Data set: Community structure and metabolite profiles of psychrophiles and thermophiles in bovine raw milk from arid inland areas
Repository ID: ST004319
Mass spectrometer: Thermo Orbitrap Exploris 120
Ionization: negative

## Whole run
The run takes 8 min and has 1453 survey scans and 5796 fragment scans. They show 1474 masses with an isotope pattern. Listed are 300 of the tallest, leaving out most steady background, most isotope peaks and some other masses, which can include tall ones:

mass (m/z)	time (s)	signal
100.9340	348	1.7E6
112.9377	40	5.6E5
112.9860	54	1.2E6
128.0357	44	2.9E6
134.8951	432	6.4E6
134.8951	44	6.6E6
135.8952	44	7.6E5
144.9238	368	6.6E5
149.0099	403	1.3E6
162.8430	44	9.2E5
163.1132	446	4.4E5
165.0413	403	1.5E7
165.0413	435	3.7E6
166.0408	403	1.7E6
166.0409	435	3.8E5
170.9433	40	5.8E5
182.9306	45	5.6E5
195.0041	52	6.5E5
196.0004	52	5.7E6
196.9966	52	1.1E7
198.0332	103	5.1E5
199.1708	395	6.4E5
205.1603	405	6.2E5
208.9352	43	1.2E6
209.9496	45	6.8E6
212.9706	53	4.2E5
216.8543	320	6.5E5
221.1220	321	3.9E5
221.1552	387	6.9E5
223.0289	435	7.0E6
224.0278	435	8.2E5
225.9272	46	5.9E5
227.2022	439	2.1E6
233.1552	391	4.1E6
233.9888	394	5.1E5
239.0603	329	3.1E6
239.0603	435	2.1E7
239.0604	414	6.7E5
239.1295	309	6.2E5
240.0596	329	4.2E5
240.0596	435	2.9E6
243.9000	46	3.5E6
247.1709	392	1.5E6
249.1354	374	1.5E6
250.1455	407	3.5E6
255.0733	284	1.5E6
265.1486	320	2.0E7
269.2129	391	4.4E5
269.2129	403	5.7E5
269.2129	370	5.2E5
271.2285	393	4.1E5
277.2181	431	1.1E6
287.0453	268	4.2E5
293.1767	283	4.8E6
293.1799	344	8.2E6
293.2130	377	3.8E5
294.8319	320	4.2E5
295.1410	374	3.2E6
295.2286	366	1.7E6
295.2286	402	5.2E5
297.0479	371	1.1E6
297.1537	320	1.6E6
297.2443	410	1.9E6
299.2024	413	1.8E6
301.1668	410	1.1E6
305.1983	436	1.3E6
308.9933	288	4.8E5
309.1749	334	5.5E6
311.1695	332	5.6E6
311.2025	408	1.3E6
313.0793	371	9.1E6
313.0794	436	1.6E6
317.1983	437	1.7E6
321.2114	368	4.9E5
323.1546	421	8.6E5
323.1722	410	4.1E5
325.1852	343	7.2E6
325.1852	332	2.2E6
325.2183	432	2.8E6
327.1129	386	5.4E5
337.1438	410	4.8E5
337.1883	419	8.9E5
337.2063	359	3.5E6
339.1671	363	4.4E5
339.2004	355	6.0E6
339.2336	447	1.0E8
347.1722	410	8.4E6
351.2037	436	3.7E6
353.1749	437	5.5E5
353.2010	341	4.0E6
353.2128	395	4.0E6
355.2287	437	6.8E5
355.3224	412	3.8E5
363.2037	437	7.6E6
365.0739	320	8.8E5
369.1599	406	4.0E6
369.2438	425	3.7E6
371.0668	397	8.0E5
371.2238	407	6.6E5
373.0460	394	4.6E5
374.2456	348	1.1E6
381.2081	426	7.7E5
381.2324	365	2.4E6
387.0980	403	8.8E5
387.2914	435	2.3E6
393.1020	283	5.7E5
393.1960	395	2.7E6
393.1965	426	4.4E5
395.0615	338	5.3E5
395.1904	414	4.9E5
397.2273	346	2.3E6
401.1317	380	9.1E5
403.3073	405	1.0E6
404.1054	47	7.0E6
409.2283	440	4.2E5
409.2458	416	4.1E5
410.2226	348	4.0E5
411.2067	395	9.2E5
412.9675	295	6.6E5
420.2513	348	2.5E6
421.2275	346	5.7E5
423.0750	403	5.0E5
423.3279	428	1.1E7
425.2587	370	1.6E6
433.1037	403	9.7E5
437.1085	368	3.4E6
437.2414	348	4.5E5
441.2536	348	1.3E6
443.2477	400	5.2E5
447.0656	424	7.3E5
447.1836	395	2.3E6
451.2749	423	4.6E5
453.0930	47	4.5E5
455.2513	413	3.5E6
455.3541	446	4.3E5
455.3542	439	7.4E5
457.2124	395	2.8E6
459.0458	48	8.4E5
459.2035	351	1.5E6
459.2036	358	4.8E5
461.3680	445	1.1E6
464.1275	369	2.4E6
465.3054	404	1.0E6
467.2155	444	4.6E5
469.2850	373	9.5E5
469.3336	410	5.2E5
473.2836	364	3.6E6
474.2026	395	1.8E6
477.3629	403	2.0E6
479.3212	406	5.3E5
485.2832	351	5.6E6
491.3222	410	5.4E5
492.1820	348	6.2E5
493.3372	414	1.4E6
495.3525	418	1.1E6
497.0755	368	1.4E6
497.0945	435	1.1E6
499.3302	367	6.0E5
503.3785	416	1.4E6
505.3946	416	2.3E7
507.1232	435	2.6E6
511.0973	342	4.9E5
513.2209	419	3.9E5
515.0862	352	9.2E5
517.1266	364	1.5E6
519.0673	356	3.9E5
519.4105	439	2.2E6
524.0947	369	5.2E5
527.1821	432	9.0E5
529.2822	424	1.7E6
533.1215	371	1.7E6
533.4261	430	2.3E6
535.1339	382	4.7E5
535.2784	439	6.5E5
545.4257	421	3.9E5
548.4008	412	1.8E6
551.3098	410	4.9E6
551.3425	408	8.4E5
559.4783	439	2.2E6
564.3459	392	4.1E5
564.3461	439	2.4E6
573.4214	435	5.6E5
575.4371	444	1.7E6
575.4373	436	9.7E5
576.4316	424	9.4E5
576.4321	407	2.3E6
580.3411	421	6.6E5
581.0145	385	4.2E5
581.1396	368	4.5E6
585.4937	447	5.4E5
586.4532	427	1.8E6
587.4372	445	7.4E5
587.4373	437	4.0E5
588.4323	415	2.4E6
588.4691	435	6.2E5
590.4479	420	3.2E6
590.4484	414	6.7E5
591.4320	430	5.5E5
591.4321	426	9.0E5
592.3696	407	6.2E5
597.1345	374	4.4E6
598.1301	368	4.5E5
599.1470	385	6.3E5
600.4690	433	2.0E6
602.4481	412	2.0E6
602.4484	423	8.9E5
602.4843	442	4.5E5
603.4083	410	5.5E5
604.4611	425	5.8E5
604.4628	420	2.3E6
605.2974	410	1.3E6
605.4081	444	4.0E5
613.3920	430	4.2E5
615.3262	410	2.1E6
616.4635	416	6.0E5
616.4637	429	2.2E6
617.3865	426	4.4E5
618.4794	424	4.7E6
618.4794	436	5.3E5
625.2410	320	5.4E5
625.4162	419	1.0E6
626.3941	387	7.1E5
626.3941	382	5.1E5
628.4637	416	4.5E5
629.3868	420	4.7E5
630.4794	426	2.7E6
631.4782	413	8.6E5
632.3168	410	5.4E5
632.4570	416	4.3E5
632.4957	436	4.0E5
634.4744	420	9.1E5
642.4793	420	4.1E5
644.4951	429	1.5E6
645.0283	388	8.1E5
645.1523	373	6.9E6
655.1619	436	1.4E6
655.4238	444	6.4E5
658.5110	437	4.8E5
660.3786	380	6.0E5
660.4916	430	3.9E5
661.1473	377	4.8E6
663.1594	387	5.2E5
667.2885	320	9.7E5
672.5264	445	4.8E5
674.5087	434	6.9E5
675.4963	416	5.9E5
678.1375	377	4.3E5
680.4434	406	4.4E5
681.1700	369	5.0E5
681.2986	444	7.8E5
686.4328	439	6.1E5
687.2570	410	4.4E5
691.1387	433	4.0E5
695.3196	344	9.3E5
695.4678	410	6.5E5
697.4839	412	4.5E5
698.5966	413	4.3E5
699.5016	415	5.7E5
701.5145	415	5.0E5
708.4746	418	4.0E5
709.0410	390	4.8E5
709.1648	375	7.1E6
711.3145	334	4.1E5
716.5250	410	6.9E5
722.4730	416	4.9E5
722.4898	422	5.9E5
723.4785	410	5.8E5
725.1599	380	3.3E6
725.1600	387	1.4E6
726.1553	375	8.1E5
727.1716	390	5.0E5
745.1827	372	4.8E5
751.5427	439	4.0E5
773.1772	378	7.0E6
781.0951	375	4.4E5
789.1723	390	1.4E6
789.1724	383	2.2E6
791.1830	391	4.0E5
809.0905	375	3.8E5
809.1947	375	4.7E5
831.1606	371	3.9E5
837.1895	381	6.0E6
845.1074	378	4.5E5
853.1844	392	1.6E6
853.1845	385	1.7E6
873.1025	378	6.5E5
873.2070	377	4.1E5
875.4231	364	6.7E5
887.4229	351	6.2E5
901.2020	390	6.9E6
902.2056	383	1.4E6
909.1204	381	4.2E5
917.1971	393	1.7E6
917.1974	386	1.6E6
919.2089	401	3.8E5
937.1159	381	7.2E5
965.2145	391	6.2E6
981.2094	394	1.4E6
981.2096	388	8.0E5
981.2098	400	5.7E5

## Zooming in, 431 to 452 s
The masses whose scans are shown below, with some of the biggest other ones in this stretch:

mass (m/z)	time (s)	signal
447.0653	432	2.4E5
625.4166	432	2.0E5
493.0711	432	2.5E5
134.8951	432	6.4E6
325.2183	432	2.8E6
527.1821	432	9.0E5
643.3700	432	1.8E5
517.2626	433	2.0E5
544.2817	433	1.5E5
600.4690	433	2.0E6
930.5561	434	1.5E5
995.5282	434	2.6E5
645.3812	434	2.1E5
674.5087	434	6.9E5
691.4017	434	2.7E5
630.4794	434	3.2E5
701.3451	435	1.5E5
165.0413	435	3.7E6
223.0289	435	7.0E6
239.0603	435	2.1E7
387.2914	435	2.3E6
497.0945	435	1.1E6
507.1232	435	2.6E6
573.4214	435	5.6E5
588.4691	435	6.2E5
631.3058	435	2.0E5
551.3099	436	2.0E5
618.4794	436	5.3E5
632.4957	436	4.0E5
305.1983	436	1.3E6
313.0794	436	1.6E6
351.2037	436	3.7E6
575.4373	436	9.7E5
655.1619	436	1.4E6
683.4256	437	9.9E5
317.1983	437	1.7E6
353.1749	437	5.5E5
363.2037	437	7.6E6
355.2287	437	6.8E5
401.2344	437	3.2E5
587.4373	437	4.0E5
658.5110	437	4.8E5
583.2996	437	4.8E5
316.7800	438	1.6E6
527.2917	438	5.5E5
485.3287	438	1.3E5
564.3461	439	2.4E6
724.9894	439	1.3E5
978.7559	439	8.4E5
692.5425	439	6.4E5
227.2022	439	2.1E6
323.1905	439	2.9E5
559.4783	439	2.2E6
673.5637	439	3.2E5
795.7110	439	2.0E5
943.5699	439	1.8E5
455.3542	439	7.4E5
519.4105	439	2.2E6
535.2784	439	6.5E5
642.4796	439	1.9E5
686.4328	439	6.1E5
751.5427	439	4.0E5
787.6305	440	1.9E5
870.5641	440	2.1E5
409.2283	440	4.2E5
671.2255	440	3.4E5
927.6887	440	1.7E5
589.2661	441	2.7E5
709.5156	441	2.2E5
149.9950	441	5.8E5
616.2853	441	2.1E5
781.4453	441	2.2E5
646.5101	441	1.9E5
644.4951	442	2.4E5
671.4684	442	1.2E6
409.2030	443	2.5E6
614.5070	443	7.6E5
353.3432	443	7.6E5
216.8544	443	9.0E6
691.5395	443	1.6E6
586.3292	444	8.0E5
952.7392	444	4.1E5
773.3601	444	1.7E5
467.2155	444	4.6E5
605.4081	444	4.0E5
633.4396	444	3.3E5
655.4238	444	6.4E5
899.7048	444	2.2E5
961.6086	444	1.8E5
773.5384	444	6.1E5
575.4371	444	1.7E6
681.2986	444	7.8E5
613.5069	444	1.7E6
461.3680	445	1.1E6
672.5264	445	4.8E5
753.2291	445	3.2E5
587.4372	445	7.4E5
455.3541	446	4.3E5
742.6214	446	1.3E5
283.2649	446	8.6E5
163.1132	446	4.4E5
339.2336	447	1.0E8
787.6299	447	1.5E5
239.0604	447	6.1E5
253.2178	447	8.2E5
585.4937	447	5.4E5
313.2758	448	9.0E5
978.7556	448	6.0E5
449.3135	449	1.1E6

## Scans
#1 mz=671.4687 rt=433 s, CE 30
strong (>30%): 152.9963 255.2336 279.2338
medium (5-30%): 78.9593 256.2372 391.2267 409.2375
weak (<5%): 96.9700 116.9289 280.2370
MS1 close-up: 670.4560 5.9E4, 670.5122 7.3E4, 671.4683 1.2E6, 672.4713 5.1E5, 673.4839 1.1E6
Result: Fragment formulas: 409.2375 C19H38O7P-, 391.2267 C19H36O6P-, 279.2338 C18H31O2-, 255.2336 C16H31O2-, 152.9963 C3H6O5P-, 78.9593 O3P-. PA 16:0_18:2, C37H69O8P, [M-H]-; phosphatidic acid by its class-specific fragments. Chain lengths come from the fragments; sn-positions and double-bond positions are open.

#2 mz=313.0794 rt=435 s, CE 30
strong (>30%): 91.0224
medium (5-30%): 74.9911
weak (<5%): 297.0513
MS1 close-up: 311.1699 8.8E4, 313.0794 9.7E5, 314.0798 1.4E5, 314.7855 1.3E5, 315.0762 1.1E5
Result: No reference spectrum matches. Candidate ion formulas, none certain: C11H21O6S2- 0.81. The first would be C11H22O6S2 as [M-H]-. Assuming C11H21O6S2-: fragments: 91.0224 C3H7OS-, 74.9911 C2H3OS-.

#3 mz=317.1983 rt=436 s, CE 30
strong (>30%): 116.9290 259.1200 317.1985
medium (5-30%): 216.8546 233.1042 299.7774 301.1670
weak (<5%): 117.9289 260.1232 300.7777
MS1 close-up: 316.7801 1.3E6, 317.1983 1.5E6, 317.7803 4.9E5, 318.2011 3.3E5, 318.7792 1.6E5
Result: The ion is C16H29O6-. This ion alone may not settle the call. (p = 0.91) The spectrum may be mixed.

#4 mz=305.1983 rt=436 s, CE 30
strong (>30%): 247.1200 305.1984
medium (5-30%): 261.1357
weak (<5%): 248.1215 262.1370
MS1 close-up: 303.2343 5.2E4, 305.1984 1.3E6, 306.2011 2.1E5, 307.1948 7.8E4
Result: C15H29O6-; most likely C15H30O6 as [M-H]-. No structure assigned. This ion alone may not settle the call. (p = 0.73)

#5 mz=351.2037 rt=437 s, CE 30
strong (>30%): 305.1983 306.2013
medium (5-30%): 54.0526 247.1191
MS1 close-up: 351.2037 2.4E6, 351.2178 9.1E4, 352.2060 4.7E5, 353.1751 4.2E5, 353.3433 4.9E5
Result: Elutes with scan 4, and the two masses fit one molecule, C15H30O6, as [M-H]- there and [M+HCOO]- here. That would make the ion C16H31O8-.

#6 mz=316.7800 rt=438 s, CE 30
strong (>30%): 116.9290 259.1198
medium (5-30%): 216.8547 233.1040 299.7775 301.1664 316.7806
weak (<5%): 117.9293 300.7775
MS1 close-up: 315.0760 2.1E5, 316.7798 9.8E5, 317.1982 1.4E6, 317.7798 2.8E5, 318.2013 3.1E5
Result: Likely inorganic or metal-containing ion. (p = 0.80) The spectrum may be mixed.

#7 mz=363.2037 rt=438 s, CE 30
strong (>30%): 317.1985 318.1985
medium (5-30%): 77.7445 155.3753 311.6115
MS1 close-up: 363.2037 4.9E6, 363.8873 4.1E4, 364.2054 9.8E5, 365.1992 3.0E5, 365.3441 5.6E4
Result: Appears at about the same time as scan 3, and together they fit one molecule, C16H30O6, as [M-H]- there and [M+HCOO]- here. So this ion is probably C17H31O8-.

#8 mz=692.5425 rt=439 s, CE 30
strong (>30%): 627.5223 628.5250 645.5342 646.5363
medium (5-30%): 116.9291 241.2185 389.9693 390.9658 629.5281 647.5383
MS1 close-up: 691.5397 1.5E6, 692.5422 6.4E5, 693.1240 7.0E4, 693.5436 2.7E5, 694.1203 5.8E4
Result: Likely inorganic or metal-containing ion. (p = 0.80)

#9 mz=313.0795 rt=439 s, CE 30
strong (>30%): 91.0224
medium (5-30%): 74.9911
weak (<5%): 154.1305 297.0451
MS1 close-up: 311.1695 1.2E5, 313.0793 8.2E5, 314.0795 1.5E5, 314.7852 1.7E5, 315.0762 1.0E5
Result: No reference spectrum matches. Candidate ion formulas, none certain: C11H21O6S2- 0.65. The first would be C11H22O6S2 as [M-H]-. Assuming C11H21O6S2-: fragments: 91.0224 C3H7OS-, 74.9911 C2H3OS-.

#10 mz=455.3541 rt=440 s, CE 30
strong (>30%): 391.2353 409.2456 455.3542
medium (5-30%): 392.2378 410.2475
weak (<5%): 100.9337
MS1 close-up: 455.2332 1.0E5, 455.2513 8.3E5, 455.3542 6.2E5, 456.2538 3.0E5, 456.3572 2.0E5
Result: C30H47O3-; most likely C30H48O3 as [M-H]-. No structure assigned. Much of the strong signal is not assigned to this ion. The spectrum may be mixed.

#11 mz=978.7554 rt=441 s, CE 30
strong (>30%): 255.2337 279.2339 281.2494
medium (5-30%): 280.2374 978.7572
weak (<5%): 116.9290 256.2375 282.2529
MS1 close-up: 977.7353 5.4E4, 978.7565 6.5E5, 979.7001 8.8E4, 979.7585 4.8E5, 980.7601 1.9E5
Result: C57H105NO9P-; most likely C57H106NO9P as [M-H]-. No structure assigned. (p = 0.99). Likely class: Glycerophospholipids.
Structure candidates for C57H106NO9P [M-H]-, most likely first:
  19% CCCCCC=CCC=CCCCCCCCC(=O)OC(COC(=O)CCCCCCCCCCCCCCC)COP(=O)(O)OCCNC(=O)CCCCCCCCCC=CCCCCCC
  81% none of these

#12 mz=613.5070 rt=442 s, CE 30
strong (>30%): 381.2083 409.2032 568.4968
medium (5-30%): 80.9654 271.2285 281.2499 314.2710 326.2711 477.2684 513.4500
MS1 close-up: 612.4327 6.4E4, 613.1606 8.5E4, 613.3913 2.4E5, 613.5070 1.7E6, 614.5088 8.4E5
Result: Best ion formula, uncertain: C36H69O7-. A better scan would help confirm this.

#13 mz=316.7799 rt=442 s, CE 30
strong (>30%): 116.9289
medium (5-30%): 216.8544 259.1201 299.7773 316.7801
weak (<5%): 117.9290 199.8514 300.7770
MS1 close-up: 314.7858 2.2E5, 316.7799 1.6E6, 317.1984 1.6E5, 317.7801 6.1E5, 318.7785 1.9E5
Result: Likely inorganic or metal-containing ion. (p = 0.80)

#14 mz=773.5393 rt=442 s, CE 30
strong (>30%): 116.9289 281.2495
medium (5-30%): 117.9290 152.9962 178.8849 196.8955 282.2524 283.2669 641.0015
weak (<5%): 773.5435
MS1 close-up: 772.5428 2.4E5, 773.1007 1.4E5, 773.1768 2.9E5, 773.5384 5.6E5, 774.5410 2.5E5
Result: Best ion formula, uncertain: C42H78O10P-. This ion alone may not settle the call. (p = 0.65) The spectrum may be mixed.

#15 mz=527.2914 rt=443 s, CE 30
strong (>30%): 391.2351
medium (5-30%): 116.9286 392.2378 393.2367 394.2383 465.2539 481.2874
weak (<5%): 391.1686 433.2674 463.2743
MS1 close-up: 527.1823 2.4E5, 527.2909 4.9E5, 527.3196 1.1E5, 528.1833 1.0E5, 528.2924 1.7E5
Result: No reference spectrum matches. Candidate ion formulas, none certain: C25H43N4O6S- 0.24.

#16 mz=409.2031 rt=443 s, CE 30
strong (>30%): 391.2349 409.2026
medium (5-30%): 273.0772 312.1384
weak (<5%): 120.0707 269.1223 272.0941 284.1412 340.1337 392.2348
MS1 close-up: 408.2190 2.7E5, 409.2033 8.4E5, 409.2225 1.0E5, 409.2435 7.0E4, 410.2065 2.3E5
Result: Best ion formula, uncertain: C25H29O5-.

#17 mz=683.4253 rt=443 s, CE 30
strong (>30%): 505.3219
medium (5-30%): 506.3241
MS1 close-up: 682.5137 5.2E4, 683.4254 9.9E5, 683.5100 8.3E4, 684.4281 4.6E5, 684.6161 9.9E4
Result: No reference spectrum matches. Candidate ion formulas, none certain: C34H59N4O10- 0.16.

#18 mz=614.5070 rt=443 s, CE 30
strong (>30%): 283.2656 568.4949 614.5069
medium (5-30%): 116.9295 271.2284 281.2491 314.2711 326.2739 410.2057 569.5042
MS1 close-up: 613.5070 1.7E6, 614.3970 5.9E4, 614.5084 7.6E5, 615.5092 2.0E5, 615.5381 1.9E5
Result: Best ion formula, uncertain: C36H69O7-. What was isolated is the M+1 isotope of that ion.

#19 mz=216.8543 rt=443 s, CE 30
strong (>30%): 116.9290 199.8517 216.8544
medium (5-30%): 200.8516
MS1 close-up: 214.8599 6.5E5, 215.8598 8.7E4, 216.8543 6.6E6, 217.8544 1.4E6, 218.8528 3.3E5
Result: Likely inorganic or metal-containing ion. (p = 0.80)

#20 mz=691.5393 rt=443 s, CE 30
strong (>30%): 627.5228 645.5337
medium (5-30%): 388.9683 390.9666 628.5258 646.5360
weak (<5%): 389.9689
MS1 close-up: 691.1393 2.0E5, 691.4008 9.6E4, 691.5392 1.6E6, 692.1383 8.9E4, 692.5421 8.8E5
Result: Likely inorganic or metal-containing ion. (p = 0.80)

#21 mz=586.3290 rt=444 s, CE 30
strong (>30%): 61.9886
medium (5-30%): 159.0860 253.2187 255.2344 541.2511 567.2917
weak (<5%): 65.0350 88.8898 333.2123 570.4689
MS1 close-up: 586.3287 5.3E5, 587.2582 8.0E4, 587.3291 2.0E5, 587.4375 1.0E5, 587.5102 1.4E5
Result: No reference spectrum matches. No confident formula.

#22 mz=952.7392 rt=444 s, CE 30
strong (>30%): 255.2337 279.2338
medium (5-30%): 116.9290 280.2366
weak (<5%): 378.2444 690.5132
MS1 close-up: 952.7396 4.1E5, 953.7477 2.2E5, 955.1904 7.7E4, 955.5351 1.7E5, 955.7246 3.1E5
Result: Fragments: 279.2338 C18H31O2-, 255.2337 C16H31O2-. C55H103NO9P-; most likely C55H104NO9P as [M-H]-. No structure assigned. (p = 0.99) Likely class: Glycerophospholipids.

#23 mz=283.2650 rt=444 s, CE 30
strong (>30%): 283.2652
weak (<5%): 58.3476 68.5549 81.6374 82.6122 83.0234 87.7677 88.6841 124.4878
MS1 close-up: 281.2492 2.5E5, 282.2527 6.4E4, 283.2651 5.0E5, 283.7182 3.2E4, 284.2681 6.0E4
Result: The ion is C18H35O2-. A better scan would help confirm this.

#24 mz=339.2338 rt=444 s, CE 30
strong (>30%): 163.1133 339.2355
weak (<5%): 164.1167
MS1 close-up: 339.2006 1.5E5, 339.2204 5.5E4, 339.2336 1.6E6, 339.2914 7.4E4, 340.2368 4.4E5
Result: Tentatively 2,2`-Methylenebis(6-tert-butyl-p-cresol), Cc1cc(Cc2cc(C)cc(C(C)(C)C)c2O)c(O)c(C(C)(C)C)c1 or a related isomer (C23H32O2, [M-H]-). (p = 0.53). Likely class: Benzene and substituted derivatives.
Structure candidates for C23H32O2 [M-H]-, most likely first:
  48% 2,2`-Methylenebis(6-tert-butyl-p-cresol), Cc1cc(Cc2cc(C)cc(C(C)(C)C)c2O)c(O)c(C(C)(C)C)c1
  5% Cc1ccc(Cc2ccc(C)c(C(C)(C)C)c2O)c(O)c1C(C)(C)C
  5% 2-[(2-hydroxy-5-pentylphenyl)methyl]-4-pentylphenol, CCCCCc1ccc(O)c(Cc2cc(CCCCC)ccc2O)c1
  3% Cc1cc(Cc2cc(C)cc(C(C)(C)C)c2O)c(O)c(CC(C)C)c1
  39% none of these

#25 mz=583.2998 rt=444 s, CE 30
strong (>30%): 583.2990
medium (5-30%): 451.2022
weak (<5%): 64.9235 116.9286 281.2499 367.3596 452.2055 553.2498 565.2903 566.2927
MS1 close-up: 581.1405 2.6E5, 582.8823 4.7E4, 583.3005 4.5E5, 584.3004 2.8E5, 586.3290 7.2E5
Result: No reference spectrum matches. Candidate ion formulas, none certain: C26H47O14- 0.89. The first would be C26H48O14 as [M-H]-. Assuming C26H47O14-: fragments: 565.2903 C26H45O13-, 553.2498 C24H41O14-, 451.2022 C16H35O14-. Losses from the precursor: H2O to 565.2903.

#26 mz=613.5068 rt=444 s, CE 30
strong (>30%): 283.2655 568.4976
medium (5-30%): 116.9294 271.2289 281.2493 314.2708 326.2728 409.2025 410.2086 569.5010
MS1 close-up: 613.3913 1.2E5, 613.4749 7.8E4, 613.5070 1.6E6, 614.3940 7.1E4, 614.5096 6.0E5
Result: Assigned ions: 283.2655 C18H35O2-, 281.2493 C18H33O2-, 271.2289 C16H31O3-. Best ion formula, uncertain: C36H69O7-. Much of the strong signal is not assigned to this ion.

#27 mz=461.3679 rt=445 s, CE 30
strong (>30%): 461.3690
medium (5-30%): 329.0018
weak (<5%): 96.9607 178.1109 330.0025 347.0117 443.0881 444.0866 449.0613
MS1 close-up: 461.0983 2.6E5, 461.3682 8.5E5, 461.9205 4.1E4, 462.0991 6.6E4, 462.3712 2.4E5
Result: Best ion formula, uncertain: C26H53O4S-.

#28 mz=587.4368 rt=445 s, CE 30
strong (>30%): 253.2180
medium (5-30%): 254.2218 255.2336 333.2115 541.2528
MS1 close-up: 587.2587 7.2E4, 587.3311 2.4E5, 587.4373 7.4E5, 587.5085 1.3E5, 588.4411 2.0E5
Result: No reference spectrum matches. Candidate ion formulas, none certain: C33H63O6S- 0.16.

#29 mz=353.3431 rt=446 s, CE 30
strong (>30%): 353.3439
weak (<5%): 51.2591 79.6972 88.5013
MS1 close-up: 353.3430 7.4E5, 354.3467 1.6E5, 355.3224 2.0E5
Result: Best ion formula, uncertain: C23H45O2-. May be an in-source fragment.

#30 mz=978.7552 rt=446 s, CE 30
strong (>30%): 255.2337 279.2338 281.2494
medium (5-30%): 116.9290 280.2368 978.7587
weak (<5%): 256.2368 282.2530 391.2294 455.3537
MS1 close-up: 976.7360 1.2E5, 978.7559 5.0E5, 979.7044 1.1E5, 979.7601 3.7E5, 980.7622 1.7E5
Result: Peaks explained: 281.2494 C18H33O2-, 279.2338 C18H31O2-. C57H105NO9P-; most likely C57H106NO9P as [M-H]-. No structure assigned. (p = 0.99). Likely class: Glycerophospholipids.
Structure candidates for C57H106NO9P [M-H]-, most likely first:
  19% CCCCCC=CCC=CCCCCCCCC(=O)OC(COC(=O)CCCCCCCCCCCCCCC)COP(=O)(O)OCCNC(=O)CCCCCCCCCC=CCCCCCC
  81% none of these

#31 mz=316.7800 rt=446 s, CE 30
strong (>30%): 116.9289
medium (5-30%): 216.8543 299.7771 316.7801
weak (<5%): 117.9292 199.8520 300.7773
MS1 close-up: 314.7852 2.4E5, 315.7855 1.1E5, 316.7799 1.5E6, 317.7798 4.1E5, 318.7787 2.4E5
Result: Likely inorganic or metal-containing ion. (p = 0.80)

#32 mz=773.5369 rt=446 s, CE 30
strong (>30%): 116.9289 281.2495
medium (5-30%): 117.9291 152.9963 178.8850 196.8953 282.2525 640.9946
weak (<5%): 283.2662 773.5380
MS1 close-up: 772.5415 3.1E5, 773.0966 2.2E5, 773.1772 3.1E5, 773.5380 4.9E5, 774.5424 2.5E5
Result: Best ion formula, uncertain: C42H78O10P-. (p = 0.90) Likely class: Glycerophospholipids. This ion alone may not settle the call. The spectrum may be mixed.

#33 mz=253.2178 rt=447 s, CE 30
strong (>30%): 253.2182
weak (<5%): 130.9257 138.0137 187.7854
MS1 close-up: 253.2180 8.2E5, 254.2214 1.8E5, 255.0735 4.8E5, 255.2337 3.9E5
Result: The ion is C16H29O2-.

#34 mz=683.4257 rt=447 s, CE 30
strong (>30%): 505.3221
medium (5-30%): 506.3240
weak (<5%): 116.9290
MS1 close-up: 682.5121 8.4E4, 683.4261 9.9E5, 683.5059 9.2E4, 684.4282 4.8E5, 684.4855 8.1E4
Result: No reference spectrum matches. Candidate ion formulas, none certain: C34H59N4O10- 0.22.

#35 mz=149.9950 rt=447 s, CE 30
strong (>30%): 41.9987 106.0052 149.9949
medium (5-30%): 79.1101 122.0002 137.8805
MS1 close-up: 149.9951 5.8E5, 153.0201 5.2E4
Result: C5N3O3-; most likely C5HN3O3 as [M-H]-. No structure assigned.

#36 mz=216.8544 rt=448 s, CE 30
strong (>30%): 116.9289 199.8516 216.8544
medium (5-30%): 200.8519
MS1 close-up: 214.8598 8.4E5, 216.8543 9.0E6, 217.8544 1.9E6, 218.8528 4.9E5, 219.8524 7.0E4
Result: Likely inorganic or metal-containing ion. (p = 0.80)

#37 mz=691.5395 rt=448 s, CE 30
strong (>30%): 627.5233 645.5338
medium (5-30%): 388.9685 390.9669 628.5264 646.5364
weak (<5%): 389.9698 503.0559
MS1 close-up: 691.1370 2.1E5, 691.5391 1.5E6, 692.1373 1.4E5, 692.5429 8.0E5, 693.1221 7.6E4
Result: Likely inorganic or metal-containing ion. (p = 0.80)

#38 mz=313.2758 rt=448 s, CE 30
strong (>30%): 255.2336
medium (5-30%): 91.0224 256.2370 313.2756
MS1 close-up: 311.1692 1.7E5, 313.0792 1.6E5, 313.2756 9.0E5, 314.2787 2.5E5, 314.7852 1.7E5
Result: Tentatively the lipid FA 19:0;O (C19H38O3, [M-H]-). (p = 0.51)

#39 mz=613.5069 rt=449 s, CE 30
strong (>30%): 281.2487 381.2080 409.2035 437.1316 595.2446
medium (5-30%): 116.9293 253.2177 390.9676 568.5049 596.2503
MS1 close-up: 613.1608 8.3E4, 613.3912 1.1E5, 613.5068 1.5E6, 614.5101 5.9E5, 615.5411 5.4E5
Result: Best ion formula, uncertain: C36H69O7-. A better scan would help confirm this.

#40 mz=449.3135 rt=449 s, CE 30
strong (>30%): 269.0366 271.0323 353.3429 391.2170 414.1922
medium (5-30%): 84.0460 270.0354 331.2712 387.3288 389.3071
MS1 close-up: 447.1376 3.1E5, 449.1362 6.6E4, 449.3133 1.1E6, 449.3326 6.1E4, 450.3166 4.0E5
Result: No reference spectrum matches. No confident formula.

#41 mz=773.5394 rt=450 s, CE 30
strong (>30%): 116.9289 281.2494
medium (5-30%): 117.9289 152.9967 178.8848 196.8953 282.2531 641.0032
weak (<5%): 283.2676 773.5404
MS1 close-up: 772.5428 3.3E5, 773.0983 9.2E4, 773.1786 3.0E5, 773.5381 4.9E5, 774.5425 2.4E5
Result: Best ion formula, uncertain: C42H78O10P-. This ion alone may not settle the call. (p = 0.68) The spectrum may be mixed.

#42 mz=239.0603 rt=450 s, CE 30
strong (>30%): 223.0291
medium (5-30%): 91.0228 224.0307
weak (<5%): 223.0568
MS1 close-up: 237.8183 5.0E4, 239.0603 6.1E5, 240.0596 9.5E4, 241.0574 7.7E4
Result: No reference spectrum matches. Candidate ion formulas, none certain: C8H15O6S- 0.64. The first would be C8H16O6S as [M-H]-. Assuming C8H15O6S-: fragment formulas: 223.0291 C7H11O6S-, 91.0228 C3H7OS-.

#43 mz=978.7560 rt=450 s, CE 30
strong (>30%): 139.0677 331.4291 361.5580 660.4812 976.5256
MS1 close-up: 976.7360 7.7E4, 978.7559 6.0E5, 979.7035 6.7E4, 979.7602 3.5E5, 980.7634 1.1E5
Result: The ion is C57H105NO9P-. A better scan would help confirm this. Much of the strong signal is not assigned to this ion.

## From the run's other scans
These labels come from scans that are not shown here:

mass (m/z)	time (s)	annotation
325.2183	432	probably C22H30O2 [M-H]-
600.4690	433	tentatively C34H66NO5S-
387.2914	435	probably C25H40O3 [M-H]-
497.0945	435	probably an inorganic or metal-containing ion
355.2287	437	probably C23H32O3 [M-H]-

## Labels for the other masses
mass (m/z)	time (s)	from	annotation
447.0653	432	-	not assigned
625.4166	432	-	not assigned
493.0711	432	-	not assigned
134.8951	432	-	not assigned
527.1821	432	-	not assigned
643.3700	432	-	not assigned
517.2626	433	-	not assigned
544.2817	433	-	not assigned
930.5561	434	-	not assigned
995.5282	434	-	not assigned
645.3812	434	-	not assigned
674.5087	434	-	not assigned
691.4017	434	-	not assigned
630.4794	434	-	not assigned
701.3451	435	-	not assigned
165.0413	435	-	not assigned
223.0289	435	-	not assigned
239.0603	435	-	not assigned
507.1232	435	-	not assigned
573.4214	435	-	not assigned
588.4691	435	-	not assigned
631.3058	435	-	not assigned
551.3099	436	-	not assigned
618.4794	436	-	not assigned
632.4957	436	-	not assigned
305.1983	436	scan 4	probably C15H30O6 [M-H]-
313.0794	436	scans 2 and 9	not assigned
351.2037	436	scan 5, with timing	probably [M+HCOO]- of the molecule that gives 305.1983 (C15H30O6)
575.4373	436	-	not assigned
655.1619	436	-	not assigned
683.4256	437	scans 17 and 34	not assigned
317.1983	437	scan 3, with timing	probably [M-H]- of the molecule that gives 363.2037 (C16H30O6)
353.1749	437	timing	probably [M+Cl]- of the molecule that gives 363.2037 (C16H30O6)
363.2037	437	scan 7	probably C17H31O8- (the spectrum may be mixed), which with 317.1983 and 353.1749 fits [M+HCOO]- of C16H30O6
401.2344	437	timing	probably [M+HCOO]- of the molecule that gives 355.2287 (C23H32O3)
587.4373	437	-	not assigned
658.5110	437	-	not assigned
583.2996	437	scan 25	not assigned
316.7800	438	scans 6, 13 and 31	probably an inorganic or metal-containing ion
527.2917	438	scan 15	not assigned
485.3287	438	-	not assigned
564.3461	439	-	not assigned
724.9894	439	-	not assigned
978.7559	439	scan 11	probably C57H106NO9P [M-H]-
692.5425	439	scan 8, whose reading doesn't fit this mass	not assigned
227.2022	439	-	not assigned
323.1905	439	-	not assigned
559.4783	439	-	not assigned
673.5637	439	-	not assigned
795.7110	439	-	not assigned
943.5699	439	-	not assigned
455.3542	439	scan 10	probably C30H48O3 [M-H]- (the spectrum may be mixed)
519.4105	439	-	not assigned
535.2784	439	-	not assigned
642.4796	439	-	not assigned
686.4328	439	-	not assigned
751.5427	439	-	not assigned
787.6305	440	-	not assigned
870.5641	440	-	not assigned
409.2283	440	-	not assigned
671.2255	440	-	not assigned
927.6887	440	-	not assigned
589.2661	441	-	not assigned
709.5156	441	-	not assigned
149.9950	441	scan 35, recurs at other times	probably C5HN3O3 [M-H]- (perhaps background, or a peak's tail)
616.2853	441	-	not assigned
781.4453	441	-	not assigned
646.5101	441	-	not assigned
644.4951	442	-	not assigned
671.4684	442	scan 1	PA 16:0_18:2, C37H69O8P [M-H]-
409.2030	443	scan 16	tentatively C25H29O5-
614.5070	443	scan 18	perhaps an isotope peak of C36H69O7-
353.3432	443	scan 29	tentatively C23H45O2-
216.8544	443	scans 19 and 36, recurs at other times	probably an inorganic or metal-containing ion (perhaps background, or a peak's tail)
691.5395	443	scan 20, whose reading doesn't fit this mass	not assigned
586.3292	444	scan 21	not assigned
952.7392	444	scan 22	probably C55H104NO9P [M-H]-
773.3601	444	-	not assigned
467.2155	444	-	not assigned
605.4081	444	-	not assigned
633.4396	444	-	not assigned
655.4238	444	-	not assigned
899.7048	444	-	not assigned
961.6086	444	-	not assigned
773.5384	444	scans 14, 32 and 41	tentatively C42H78O10P- (the spectrum may be mixed)
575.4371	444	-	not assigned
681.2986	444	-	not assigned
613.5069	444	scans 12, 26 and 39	tentatively C36H69O7-
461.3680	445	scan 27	tentatively C26H53O4S-
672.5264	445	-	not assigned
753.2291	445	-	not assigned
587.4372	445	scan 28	not assigned
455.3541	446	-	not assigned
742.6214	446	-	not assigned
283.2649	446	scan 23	probably C18H35O2-
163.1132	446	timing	probably an in-source fragment of the molecule that gives 339.2336 (tentatively 2,2`-Methylenebis(6-tert-butyl-p-cresol) or an isomer), usually a lab contaminant
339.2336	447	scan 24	tentatively 2,2`-Methylenebis(6-tert-butyl-p-cresol) or an isomer, C23H32O2 [M-H]-, usually a lab contaminant
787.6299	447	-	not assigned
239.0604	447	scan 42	not assigned
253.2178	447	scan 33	probably C16H29O2-
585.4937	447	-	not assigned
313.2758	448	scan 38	tentatively FA 19:0;O, C19H38O3 [M-H]-
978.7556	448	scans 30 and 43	probably C57H106NO9P [M-H]-
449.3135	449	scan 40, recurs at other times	not assigned (perhaps background, or a peak's tail)

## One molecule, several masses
- At 436 s, 2 masses probably come from one molecule, C15H30O6: 305.1983 [M-H]- and 351.2037 [M+HCOO]-.
- At 437 s, 3 masses probably come from one molecule, C16H30O6: 363.2037 [M+HCOO]-, 317.1983 [M-H]- and 353.1749 [M+Cl]-.
- At 437 s, 2 masses probably come from one molecule, C23H32O3: 355.2287 [M-H]- and 401.2344 [M+HCOO]-.
- At 447 s, 2 masses probably come from one molecule, tentatively 2,2`-Methylenebis(6-tert-butyl-p-cresol) or an isomer (C23H32O2), usually a lab contaminant: 339.2336 [M-H]- and 163.1132 fragment.